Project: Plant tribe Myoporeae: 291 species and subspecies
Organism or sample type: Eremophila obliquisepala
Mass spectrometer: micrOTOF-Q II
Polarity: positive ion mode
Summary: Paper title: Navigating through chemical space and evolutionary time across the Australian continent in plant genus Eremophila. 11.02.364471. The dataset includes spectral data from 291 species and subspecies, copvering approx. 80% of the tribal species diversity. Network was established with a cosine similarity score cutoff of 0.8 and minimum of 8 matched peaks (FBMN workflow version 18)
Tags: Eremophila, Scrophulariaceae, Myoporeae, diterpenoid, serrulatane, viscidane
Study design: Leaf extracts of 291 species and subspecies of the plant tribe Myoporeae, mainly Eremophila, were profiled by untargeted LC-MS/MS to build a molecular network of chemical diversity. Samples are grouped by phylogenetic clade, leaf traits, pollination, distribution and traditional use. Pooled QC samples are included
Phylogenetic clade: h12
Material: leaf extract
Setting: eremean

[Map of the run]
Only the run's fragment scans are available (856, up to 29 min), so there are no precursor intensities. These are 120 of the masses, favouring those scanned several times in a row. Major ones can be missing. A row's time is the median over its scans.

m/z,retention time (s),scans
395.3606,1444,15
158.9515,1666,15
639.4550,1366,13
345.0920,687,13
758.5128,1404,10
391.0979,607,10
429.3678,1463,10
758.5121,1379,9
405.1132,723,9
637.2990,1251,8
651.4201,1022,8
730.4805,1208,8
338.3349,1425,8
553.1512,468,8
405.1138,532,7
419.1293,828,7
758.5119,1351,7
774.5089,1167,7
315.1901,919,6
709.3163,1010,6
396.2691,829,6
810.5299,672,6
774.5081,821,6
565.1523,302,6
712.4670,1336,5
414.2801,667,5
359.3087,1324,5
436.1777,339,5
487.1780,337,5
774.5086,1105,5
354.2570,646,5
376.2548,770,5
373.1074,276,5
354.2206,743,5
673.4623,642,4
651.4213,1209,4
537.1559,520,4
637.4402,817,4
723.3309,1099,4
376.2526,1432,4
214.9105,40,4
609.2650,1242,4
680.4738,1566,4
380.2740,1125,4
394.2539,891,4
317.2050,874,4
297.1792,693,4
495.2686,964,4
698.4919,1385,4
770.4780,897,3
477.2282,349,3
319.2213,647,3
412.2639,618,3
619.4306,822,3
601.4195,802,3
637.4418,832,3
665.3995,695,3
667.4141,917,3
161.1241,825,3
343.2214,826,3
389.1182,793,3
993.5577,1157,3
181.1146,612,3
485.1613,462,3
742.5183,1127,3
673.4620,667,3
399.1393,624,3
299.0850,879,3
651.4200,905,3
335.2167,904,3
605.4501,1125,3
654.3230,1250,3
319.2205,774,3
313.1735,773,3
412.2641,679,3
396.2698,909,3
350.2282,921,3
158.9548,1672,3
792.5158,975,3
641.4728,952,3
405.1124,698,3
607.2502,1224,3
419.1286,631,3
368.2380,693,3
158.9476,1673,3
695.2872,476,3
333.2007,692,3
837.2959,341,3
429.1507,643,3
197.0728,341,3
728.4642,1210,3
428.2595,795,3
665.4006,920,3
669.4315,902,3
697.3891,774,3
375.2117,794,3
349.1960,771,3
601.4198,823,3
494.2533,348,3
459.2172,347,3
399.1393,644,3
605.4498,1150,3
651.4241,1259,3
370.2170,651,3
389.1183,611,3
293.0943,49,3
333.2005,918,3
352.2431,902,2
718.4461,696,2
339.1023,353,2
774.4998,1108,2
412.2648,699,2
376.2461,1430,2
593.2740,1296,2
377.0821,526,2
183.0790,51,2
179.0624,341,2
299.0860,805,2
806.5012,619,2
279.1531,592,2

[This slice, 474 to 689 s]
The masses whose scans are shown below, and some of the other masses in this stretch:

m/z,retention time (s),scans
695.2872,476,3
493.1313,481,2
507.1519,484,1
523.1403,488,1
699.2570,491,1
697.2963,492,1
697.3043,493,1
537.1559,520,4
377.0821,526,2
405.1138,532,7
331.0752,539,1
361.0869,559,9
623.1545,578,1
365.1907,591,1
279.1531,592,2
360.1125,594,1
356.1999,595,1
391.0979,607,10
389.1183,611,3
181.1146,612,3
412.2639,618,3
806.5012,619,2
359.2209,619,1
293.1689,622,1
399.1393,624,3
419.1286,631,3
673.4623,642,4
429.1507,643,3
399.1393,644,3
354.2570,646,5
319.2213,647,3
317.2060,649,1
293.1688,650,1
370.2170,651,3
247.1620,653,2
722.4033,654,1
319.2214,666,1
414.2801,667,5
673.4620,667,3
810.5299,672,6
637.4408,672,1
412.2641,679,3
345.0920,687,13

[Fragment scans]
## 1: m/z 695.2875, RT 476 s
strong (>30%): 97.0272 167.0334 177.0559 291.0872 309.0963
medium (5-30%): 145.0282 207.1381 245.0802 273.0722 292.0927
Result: Ion formula probably C34H47O15+. This scan alone may not settle the call. Confidence 0.69.
Fragment ions:
  97.0272 C5H5O2+
  145.0282 C9H5O2+
  167.0334 C8H7O4+
  177.0559 C10H9O3+
  207.1381 C13H19O2+
  245.0802 C14H13O4+
  291.0872 C15H15O6+
  309.0963 C15H17O7+

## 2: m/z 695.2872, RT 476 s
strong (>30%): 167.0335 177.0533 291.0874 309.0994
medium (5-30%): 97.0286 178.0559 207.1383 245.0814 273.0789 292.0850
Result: Ion formula probably C34H47O15+. Confidence 0.70.
Fragment ions:
  97.0286 C5H5O2+
  167.0335 C8H7O4+
  177.0533 C10H9O3+
  207.1383 C13H19O2+
  245.0814 C14H13O4+
  273.0789 C8H17O10+
  291.0874 C15H15O6+
  309.0994 C15H17O7+

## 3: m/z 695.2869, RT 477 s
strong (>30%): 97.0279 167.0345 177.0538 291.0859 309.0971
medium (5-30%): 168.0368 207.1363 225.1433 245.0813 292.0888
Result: Ion formula probably C34H47O15+. This scan alone may not settle the call. Confidence 0.69.
Fragment ions:
  97.0279 C5H5O2+
  167.0345 C8H7O4+
  177.0538 C10H9O3+
  207.1363 C13H19O2+
  245.0813 C14H13O4+
  291.0859 C15H15O6+
  309.0971 C15H17O7+

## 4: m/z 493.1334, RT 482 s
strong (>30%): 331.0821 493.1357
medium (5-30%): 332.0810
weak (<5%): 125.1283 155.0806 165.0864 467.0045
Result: Ion formula probably C23H25O12+. Confidence 0.66.
Fragment ions:
  331.0821 C17H15O7+
  493.1357 C23H25O12+ (precursor)

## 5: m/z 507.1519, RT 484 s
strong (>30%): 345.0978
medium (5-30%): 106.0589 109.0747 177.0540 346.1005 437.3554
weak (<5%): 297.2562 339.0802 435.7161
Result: [M+H]+ of C24H26O12; a weak lead is COc1cc(-c2cc(=O)c3c(O)c(OC)c(OC)cc3o2)ccc1OC1OC(CO)C(O)C(O)C1O or something close to it. Confidence 0.52.
Fragment ions:
  177.0540 C10H9O3+
  345.0978 C18H17O7+

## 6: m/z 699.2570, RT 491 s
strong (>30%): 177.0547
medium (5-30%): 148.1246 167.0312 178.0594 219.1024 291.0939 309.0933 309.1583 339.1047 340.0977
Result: C36H43O14+; most likely C36H42O14 as [M+H]+. No structure assigned. Confidence 0.94. Likely class: Lignan glycosides.
Fragment ions:
  177.0547 C10H9O3+
  219.1024 C13H15O3+
  291.0939 C8H19O11+
Ranked candidates for C36H42O14 [M+H]+:
  COc1cc(C=CC(=O)OCC2OC(OCC3C(Cc4ccc(O)c(OC)c4)COC3c3ccc(O)c(OC)c3)C(O)C(O)C2O)ccc1O: 0.10
  COc1cc(C=CC(=O)OCC2OC(OCC3C(CO)Cc4cc(OC)c(O)cc4C3c3ccc(O)c(OC)c3)C(O)C(O)C2O)ccc1O (in silico): 0.07
  COc1cc(C=CC(=O)OCC2OC(Oc3ccc(CC4COC(c5ccc(O)c(OC)c5)C4CO)cc3OC)C(O)C(O)C2O)ccc1O: 0.05
  something else: 0.78

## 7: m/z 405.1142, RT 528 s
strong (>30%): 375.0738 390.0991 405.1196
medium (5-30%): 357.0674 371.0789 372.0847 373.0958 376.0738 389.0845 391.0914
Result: Composition C20H21O9+; not identified further.

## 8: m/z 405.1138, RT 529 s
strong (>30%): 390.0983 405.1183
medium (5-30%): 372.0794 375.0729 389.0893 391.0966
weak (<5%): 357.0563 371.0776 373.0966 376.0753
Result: [M+H]+ of C20H20O9; a weak lead is 5,3'-Dihydroxy-3,6,7,4',5'-pentamethoxyflavone, COc1cc(-c2oc3cc(OC)c(OC)c(O)c3c(=O)c2OC)cc(O)c1OC or something close to it. This scan alone may not settle the call. Confidence 0.52.
Fragment ions:
  357.0563 C18H13O8+
  371.0776 C19H15O8+
  375.0729 C18H15O9+ loss of C2H6
  389.0893 C19H17O9+ loss of CH4
  405.1183 C20H21O9+ (precursor)

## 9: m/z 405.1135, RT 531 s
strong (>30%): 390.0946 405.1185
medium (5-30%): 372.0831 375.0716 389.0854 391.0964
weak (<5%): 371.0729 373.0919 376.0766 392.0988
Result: [M+H]+ of C20H20O9; a weak lead is 5,3'-Dihydroxy-3,6,7,4',5'-pentamethoxyflavone, COc1cc(-c2oc3cc(OC)c(OC)c(O)c3c(=O)c2OC)cc(O)c1OC or something close to it. Confidence 0.52. Likely class: Flavonoids.
Fragment ions:
  371.0729 C19H15O8+
  373.0919 C19H17O8+ loss of CH4O
  375.0716 C18H15O9+ loss of C2H6
  389.0854 C19H17O9+ loss of CH4
  405.1185 C20H21O9+ (precursor)

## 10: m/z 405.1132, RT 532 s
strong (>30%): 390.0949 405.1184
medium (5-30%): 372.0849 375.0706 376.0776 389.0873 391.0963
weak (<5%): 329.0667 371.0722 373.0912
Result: C20H21O9+; most likely C20H20O9 as [M+H]+. No structure assigned. This scan alone may not settle the call. Confidence 0.92.
Fragment ions:
  329.0667 C17H13O7+ loss of C3H8O2
  371.0722 C19H15O8+
  375.0706 C18H15O9+ loss of C2H6
  389.0873 C19H17O9+ loss of CH4
  405.1184 C20H21O9+ (precursor)

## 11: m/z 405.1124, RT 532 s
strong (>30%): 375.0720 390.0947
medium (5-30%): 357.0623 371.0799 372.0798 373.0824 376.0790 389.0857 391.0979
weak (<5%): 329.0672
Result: C20H21O9+; most likely C20H20O9 as [M+H]+. No structure assigned. Confidence 0.93. Likely class: Flavonoids.
Fragment ions:
  357.0623 C18H13O8+
  371.0799 C19H15O8+
  375.0720 C18H15O9+ loss of C2H6
  389.0857 C19H17O9+ loss of CH4

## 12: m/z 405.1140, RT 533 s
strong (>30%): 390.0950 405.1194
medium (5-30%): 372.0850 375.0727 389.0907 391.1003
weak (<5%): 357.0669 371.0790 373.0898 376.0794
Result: [M+H]+ of C20H20O9; a weak lead is 5,3'-Dihydroxy-3,6,7,4',5'-pentamethoxyflavone, COc1cc(-c2oc3cc(OC)c(OC)c(O)c3c(=O)c2OC)cc(O)c1OC or something close to it. Confidence 0.52.
Fragment ions:
  371.0790 C19H15O8+
  375.0727 C18H15O9+ loss of C2H6
  389.0907 C19H17O9+ loss of CH4
  405.1194 C20H21O9+ (precursor)

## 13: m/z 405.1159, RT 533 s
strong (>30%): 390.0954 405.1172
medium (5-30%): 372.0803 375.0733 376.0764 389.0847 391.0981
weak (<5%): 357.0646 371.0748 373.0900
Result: [M+H]+ of C20H20O9; a weak lead is 5,3'-Dihydroxy-3,6,7,4',5'-pentamethoxyflavone, COc1cc(-c2oc3cc(OC)c(OC)c(O)c3c(=O)c2OC)cc(O)c1OC or something close to it. Confidence 0.52.
Fragment ions:
  371.0748 C19H15O8+
  373.0900 C19H17O8+ loss of CH4O
  375.0733 C18H15O9+ loss of C2H6
  389.0847 C19H17O9+ loss of CH4
  405.1172 C20H21O9+ (precursor)

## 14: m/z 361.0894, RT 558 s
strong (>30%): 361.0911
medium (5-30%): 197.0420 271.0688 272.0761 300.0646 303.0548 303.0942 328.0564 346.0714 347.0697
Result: C18H17O8+; most likely C18H16O8 as [M+H]+. No structure assigned.

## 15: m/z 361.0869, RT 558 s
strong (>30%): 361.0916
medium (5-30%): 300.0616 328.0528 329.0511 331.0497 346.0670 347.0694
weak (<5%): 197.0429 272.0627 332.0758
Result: Ion formula probably C18H17O8+. This scan alone may not settle the call.

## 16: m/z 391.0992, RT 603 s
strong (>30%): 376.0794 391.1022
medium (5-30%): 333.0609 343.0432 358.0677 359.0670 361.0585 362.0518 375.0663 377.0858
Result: Ion formula probably C19H19O9+. Confidence 0.63.
Fragment ions:
  333.0609 C16H13O8+ loss of C3H6O
  343.0432 C17H11O8+
  361.0585 C17H13O9+ loss of C2H6
  375.0663 C18H15O9+ loss of CH4
  377.0858 C18H17O9+ loss of CH2
  391.1022 C19H19O9+ (precursor)

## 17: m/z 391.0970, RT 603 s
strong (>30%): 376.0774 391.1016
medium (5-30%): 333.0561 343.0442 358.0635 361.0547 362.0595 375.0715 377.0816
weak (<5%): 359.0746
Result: Reads as metal adduct ion. Confidence 0.60.

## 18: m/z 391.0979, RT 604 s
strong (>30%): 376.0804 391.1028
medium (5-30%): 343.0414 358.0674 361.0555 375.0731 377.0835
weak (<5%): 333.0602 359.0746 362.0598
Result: Reads as metal adduct ion. Confidence 0.60.

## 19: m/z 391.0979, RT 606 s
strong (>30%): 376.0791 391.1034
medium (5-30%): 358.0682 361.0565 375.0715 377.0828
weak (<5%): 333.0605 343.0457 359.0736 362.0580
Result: Reads as metal adduct ion. Confidence 0.60.

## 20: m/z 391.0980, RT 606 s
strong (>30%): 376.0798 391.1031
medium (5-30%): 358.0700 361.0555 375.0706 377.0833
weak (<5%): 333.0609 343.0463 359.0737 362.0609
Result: Reads as metal adduct ion. Confidence 0.60.

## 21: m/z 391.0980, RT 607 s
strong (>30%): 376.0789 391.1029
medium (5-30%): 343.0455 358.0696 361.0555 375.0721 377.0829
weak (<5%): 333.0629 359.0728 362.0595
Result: Reads as metal adduct ion. Confidence 0.60.

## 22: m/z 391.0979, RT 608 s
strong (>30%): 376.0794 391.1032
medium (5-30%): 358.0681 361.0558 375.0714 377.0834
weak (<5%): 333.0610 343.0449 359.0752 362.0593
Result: Reads as metal adduct ion. Confidence 0.60.

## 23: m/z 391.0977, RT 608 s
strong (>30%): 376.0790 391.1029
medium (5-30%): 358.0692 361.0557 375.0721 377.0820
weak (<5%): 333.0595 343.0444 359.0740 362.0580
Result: Reads as metal adduct ion. Confidence 0.60.

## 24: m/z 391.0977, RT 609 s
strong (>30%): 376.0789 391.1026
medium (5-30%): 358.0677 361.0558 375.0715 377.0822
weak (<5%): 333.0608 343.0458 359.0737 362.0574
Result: Reads as metal adduct ion. Confidence 0.60.

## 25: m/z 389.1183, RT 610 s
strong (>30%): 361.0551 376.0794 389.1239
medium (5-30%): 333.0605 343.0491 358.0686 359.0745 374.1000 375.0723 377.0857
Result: Ion formula probably C20H21O8+. Much of the strong signal is not assigned to this ion.

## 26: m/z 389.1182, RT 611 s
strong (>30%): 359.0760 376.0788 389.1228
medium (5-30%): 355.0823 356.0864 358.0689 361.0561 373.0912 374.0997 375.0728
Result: Ion formula probably C20H21O8+.

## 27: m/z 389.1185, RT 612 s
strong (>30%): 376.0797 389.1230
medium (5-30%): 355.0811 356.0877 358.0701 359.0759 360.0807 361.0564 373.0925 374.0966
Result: Ion formula probably C20H21O8+. Confidence 0.59.
Fragment ions:
  355.0811 C19H15O7+
  359.0759 C18H15O8+ loss of C2H6
  373.0925 C19H17O8+ loss of CH4
  389.1230 C20H21O8+ (precursor)

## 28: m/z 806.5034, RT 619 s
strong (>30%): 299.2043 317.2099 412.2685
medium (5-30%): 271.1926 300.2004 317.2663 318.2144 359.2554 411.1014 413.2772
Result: Ion formula probably C44H72NO12+. Confidence 0.55.
Fragment ions:
  317.2099 C20H29O3+
  317.2663 C18H37O4+
  359.2554 C23H35O3+
  412.2685 C22H38NO6+

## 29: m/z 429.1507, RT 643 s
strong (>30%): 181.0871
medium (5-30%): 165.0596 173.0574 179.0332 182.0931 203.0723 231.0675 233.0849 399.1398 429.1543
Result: Composition C23H25O8+; not identified further. Confidence 0.96.
Fragment ions:
  179.0332 C9H7O4+
  181.0871 C10H13O3+
  203.0723 C12H11O3+
  231.0675 C13H11O4+
  399.1398 C22H23O7+ loss of CH2O
  429.1543 C23H25O8+ (precursor)

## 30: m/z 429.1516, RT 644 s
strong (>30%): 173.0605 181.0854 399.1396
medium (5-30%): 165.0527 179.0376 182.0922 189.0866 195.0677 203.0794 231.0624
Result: Composition C23H25O8+; not identified further. Confidence 0.96.
Fragment ions:
  165.0527 C9H9O3+
  173.0605 C11H9O2+
  181.0854 C10H13O3+
  231.0624 C13H11O4+
  399.1396 C22H23O7+ loss of CH2O

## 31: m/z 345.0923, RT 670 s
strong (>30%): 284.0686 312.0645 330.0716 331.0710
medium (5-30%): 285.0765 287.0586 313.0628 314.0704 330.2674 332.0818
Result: Likely Eupatorin, COc1ccc(-c2cc(=O)c3c(O)c(OC)c(OC)cc3o2)cc1O or a close isomer (C18H16O7, [M+H]+). Confidence 0.86.
Fragment ions:
  285.0765 C16H13O5+ loss of C2H4O2

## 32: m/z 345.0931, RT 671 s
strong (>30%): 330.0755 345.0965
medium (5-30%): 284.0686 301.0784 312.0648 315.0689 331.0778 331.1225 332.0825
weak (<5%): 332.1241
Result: Ion formula probably C18H17O7+. This scan alone may not settle the call. Confidence 0.67.

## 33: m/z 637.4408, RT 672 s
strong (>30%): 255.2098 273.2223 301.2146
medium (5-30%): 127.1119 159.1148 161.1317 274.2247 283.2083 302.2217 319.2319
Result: Ion formula probably C40H61O6+. Confidence 0.53.
Fragment ions:
  127.1119 C8H15O+
  159.1148 C12H15+
  161.1317 C12H17+
  255.2098 C19H27+
  273.2223 C19H29O+
  283.2083 C20H27O+
  301.2146 C20H29O2+

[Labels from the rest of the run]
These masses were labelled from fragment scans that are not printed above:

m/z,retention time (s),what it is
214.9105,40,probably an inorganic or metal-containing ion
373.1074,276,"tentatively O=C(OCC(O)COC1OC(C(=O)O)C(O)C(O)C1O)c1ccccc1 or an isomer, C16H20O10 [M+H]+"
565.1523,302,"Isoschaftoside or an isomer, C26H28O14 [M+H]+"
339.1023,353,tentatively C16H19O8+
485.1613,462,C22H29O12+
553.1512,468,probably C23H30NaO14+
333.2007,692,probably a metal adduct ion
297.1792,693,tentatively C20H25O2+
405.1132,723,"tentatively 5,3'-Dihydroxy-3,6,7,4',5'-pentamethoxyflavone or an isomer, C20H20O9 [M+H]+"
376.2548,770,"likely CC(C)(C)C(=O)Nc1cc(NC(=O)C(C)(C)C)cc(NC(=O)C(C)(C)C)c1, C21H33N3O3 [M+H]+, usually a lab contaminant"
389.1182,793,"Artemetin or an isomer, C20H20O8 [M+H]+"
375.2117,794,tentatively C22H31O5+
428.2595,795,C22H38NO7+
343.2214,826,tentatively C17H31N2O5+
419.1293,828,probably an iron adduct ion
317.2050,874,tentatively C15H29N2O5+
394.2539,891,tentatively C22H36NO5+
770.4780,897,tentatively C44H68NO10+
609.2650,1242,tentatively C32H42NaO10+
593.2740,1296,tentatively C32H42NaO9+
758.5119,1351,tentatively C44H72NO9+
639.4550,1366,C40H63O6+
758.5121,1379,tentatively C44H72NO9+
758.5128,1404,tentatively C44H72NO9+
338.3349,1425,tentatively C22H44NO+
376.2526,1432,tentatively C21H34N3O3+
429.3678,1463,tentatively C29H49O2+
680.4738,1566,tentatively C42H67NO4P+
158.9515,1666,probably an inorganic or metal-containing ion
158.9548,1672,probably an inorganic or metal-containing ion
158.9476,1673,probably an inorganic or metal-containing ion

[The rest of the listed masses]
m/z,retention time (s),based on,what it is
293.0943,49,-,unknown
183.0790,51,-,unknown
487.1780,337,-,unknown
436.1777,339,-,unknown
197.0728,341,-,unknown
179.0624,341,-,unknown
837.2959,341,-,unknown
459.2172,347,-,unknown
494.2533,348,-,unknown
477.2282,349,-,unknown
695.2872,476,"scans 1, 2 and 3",tentatively C34H47O15+
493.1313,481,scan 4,tentatively C23H25O12+
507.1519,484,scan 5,"tentatively COc1cc(-c2cc(=O)c3c(O)c(OC)c(OC)cc3o2)ccc1OC1OC(CO)C(O)C(O)C1O or an isomer, C24H26O12 [M+H]+"
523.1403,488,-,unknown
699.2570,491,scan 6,probably C36H42O14 [M+H]+
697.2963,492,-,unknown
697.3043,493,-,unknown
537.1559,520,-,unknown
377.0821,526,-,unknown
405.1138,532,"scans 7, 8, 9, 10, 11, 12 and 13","tentatively 5,3'-Dihydroxy-3,6,7,4',5'-pentamethoxyflavone or an isomer, C20H20O9 [M+H]+"
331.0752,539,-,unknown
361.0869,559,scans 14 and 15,probably C18H16O8 [M+H]+
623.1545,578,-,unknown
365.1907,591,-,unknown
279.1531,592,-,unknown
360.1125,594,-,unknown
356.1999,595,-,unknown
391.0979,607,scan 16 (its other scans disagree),tentatively C19H19O9+
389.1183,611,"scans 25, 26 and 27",tentatively C20H21O8+ (the spectrum may be mixed)
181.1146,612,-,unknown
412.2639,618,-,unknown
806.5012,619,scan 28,tentatively C44H72NO12+
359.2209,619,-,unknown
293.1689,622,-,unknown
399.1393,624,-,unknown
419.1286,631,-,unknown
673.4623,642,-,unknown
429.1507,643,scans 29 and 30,C23H25O8+
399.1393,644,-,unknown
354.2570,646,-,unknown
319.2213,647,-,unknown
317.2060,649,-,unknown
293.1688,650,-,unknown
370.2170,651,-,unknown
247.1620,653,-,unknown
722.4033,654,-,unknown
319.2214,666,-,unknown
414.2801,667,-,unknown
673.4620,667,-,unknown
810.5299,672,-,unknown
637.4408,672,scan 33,tentatively C40H61O6+
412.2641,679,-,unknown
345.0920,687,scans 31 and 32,"likely Eupatorin or an isomer, C18H16O7 [M+H]+"
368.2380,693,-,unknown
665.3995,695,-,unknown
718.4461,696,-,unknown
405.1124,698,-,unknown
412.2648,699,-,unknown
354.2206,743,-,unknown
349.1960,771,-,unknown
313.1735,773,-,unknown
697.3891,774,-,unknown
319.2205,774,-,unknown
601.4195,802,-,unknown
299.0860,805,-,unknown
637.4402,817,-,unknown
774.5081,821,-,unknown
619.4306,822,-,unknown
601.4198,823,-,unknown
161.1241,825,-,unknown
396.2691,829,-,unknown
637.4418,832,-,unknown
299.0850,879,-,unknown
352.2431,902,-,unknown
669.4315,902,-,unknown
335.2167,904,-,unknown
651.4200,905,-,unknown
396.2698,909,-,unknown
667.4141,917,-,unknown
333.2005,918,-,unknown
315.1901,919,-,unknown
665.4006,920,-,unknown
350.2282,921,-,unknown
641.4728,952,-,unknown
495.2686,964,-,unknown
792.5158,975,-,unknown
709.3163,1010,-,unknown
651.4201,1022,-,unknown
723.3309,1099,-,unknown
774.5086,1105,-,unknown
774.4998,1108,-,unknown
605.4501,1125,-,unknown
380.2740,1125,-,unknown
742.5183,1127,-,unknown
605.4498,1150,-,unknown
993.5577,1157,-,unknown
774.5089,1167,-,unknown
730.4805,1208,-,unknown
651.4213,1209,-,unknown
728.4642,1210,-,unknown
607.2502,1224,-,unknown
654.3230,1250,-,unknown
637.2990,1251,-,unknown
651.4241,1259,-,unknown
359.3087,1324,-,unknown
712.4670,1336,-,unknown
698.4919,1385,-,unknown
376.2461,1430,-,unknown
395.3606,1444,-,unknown